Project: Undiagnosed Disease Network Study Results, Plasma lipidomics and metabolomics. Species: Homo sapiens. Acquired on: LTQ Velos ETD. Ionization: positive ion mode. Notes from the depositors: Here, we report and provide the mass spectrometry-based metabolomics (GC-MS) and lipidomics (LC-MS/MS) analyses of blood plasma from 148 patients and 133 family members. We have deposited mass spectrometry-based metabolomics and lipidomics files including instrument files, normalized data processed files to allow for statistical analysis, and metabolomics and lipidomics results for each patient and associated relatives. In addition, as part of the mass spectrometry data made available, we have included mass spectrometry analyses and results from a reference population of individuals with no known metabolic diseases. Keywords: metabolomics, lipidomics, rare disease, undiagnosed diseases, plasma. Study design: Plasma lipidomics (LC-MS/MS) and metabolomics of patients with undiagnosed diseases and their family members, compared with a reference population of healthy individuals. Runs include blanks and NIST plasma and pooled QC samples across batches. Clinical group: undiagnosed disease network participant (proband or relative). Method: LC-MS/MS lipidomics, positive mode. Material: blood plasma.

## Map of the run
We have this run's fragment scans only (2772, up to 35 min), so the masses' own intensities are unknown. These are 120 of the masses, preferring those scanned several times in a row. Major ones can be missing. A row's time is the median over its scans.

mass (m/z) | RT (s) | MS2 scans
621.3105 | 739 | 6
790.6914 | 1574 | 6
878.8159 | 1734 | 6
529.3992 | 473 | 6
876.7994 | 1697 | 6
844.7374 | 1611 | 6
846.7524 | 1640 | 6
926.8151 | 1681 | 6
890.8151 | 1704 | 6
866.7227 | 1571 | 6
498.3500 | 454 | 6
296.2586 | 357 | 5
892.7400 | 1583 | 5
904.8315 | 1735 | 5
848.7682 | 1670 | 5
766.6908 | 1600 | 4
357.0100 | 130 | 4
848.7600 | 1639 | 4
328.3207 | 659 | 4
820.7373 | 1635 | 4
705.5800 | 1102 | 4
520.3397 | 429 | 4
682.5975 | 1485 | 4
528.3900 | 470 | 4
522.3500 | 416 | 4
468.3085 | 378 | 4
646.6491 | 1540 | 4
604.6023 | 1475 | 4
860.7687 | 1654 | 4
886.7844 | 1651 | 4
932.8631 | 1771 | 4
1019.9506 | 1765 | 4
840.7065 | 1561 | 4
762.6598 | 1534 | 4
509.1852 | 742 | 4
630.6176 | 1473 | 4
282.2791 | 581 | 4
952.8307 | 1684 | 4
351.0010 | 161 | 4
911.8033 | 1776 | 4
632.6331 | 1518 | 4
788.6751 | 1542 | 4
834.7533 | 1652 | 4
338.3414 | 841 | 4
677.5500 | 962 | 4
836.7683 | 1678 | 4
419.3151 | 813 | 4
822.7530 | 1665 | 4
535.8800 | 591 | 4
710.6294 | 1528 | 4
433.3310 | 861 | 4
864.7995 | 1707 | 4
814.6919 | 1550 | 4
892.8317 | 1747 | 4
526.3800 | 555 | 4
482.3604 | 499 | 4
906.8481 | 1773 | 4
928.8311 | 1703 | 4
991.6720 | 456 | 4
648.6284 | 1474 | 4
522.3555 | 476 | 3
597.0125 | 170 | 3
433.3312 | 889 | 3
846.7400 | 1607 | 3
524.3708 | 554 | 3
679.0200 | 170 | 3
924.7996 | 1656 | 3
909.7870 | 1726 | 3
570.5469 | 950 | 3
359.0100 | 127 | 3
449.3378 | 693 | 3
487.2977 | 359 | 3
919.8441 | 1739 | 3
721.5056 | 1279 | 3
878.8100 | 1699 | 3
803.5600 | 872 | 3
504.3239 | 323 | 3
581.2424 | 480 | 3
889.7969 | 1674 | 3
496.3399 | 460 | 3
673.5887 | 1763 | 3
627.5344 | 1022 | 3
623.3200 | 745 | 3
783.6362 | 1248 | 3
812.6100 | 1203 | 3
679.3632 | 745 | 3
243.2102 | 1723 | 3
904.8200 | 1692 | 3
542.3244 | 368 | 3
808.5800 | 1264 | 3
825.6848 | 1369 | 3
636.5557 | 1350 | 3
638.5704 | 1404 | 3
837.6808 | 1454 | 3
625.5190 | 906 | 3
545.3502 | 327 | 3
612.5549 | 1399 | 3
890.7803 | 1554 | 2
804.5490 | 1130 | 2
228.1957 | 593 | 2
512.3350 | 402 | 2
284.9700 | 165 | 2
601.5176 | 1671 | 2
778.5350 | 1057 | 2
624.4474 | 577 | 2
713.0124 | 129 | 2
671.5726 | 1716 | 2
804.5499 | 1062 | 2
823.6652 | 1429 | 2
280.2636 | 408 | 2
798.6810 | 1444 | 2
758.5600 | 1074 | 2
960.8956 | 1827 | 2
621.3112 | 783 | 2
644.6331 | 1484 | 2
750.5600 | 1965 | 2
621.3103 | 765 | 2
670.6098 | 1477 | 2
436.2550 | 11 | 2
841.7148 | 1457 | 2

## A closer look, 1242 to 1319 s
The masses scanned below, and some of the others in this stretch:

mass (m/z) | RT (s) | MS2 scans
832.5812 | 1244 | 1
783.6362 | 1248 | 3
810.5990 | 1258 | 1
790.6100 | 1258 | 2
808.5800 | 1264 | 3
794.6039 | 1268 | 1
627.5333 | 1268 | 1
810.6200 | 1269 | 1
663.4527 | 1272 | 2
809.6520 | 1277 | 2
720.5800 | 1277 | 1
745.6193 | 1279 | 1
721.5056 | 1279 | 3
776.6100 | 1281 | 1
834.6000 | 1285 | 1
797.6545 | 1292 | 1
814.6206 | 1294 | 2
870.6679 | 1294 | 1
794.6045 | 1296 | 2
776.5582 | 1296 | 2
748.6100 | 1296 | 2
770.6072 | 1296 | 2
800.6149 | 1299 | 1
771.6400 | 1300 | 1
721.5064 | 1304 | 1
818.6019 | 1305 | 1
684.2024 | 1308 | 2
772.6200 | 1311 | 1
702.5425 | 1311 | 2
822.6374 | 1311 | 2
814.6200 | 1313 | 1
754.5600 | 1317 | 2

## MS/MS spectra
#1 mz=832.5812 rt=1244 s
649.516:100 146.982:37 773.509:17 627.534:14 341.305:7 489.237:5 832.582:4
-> A weak lead: PC 38:4, C46H84NO8P, [M+Na]+. Confidence 0.50.
Assigned peaks:
146.982: C2H5NaO4P+
341.305: C21H41O3+
489.237: C25H39NaO6P+
773.509: C43H75NaO8P+
832.582: precursor

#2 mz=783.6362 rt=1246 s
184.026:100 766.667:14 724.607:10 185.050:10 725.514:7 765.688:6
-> Tentative composition C45H88N2O6P+. A better scan would help confirm this.

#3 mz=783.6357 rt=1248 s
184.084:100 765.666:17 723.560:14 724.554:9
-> Likely the lipid SM 40:3;O2 (C45H87N2O6P, [M+H]+). A better scan would help confirm this. Confidence 0.86.
Assigned peaks:
184.084: C8H12N2O3+•
723.560: C42H78NO6P+•

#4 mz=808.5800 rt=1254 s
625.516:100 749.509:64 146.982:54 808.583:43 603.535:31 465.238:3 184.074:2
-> Tentative composition C44H84NNaO8P+. Confidence 0.64. Class: Glycerophospholipids.
Assigned peaks:
146.982: C2H5NaO4P+
749.509: C41H75NaO8P+
808.583: precursor

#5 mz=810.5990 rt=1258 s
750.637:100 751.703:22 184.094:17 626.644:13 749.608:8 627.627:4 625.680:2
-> Tentative composition C46H85NO8P+. Some main peaks are unassigned, so the spectrum may be mixed.

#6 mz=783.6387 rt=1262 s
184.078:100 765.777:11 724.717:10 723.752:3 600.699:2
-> Tentative composition C45H88N2O6P+. Some main peaks are unassigned, so the spectrum may be mixed.

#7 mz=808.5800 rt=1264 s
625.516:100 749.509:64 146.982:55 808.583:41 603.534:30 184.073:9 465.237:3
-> Tentative composition C44H84NNaO8P+. Confidence 0.64. Class: Glycerophospholipids.
Assigned peaks:
146.982: C2H5NaO4P+
749.509: C41H75NaO8P+
808.583: precursor

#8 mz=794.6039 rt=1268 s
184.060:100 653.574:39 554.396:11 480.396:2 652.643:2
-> A weak lead: PC O-38:5, C46H84NO7P, [M+H]+. A better scan would help confirm this. Confidence 0.67.
Assigned peaks:
184.060: C8H10NO4+
554.396: C31H57NO5P+

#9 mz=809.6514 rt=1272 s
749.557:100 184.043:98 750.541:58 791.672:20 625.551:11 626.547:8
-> Tentative composition C47H90N2O6P+. A better scan would help confirm this. Some main peaks are unassigned, so the spectrum may be mixed.

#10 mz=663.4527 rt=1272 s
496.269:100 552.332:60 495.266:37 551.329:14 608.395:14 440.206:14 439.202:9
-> Likely Tris(2,4-di-tert-butylphenyl)phosphate, CC(C)(C)c1ccc(OP(=O)(Oc2ccc(C(C)(C)C)cc2C(C)(C)C)Oc2ccc(C(C)(C)C)cc2C(C)(C)C)c(C(C)(C)C)c1 (C42H63O4P, [M+H]+).

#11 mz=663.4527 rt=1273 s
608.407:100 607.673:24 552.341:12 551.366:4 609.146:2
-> Composition C42H64O4P+; not identified further. A better scan would help confirm this. Some main peaks are unassigned, so the spectrum may be mixed.

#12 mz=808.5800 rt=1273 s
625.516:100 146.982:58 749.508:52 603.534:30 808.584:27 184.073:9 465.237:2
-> Tentative composition C44H84NNaO8P+. Confidence 0.64. Class: Glycerophospholipids.
Assigned peaks:
146.982: C2H5NaO4P+
749.508: C41H75NaO8P+
808.584: precursor

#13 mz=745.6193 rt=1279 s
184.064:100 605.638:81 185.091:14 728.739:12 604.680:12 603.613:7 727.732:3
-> Tentative composition C42H86N2O6P+. A better scan would help confirm this.

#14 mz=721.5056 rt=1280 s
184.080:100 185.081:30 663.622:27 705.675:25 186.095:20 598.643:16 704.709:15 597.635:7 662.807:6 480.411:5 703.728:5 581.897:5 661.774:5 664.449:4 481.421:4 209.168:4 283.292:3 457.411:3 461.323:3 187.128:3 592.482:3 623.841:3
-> Tentative composition C38H73O12+. A better scan would help confirm this. Some main peaks are unassigned, so the spectrum may be mixed.

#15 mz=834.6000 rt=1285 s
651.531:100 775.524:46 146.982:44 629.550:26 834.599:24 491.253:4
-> Tentative composition C46H86NNaO8P+. Confidence 0.59. Class: Glycerophospholipids.
Assigned peaks:
146.982: C2H5NaO4P+
775.524: C43H77NaO8P+
834.599: precursor

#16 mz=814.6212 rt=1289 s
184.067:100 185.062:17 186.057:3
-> Tentative composition C46H87NO8P+. What was isolated is the M+2 isotope of that ion.

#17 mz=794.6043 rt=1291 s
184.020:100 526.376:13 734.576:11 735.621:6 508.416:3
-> Tentative composition C46H85NO7P+. Some main peaks are unassigned, so the spectrum may be mixed.

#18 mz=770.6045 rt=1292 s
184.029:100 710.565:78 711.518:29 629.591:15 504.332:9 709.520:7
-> Tentative composition C44H85NO7P+.

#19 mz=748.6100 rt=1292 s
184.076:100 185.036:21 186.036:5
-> Tentative composition C42H85NO7P+. What was isolated is the M+2 isotope of that ion. Confidence 0.56.

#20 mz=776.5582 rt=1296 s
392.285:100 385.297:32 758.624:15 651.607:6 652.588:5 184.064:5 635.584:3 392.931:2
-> Likely the lipid PE O-40:7 (C45H78NO7P, [M+H]+). A better scan would help confirm this. Confidence 0.88.
Assigned peaks:
385.297: C25H39NO2+•

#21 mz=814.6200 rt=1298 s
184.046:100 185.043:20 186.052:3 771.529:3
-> Tentative composition C46H87NO8P+. What was isolated is the M+2 isotope of that ion.

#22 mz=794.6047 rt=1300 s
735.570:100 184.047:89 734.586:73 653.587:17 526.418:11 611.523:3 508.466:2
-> C46H85NO7P+; most likely C46H84NO7P as [M+H]+. No structure assigned. A better scan would help confirm this. Confidence 0.77.
Assigned peaks:
653.587: C44H77O3+
734.586: C44H81NO5P+
735.570: C44H80O6P+

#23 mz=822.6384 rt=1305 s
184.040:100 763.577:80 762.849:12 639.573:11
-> Tentative composition C48H89NO7P+. A better scan would help confirm this.

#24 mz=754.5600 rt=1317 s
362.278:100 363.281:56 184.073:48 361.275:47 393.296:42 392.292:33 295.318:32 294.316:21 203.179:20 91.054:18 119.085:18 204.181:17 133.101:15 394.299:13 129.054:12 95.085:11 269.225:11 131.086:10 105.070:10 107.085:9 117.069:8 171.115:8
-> By mass alone: 133.101 C10H13+, 131.086 C10H11+, 119.085 C9H11+, 117.069 C9H9+, 107.085 C8H11+, 105.070 C8H9+, 95.085 C7H11+, 91.054 C7H7+. Commonly read as 91.054 (benzyl or tropylium), though other structures fit.

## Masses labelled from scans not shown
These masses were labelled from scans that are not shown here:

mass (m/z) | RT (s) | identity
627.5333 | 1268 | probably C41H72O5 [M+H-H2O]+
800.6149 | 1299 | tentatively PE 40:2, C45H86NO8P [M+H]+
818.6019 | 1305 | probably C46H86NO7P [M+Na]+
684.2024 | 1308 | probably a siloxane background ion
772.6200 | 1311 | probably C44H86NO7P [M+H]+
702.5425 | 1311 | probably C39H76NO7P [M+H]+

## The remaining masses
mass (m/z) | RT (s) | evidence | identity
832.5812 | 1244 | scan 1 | tentatively PC 38:4, C46H84NO8P [M+Na]+
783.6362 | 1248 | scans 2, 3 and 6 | likely SM 40:3;O2, C45H87N2O6P [M+H]+
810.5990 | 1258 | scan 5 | tentatively C46H85NO8P+ (the spectrum may be mixed)
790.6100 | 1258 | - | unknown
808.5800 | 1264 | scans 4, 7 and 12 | tentatively C44H84NNaO8P+
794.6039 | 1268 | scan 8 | tentatively PC O-38:5, C46H84NO7P [M+H]+
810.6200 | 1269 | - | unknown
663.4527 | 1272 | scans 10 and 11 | likely Tris(2,4-di-tert-butylphenyl)phosphate, C42H63O4P [M+H]+, usually a lab contaminant
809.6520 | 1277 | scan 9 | tentatively C47H90N2O6P+ (the spectrum may be mixed)
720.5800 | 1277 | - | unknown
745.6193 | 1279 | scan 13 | tentatively C42H86N2O6P+
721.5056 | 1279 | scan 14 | tentatively C38H73O12+ (the spectrum may be mixed)
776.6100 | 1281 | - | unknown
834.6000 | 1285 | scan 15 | tentatively C46H86NNaO8P+
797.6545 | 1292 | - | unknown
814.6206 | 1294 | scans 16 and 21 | perhaps an isotope peak of C46H87NO8P+
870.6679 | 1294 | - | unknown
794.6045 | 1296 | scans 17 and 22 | probably C46H84NO7P [M+H]+
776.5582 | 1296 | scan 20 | likely PE O-40:7, C45H78NO7P [M+H]+
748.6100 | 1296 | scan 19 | perhaps an isotope peak of C42H85NO7P+
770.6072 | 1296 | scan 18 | tentatively C44H85NO7P+
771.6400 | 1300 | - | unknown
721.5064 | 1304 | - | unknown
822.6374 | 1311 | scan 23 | tentatively C48H89NO7P+
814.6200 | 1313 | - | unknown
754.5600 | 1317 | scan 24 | unknown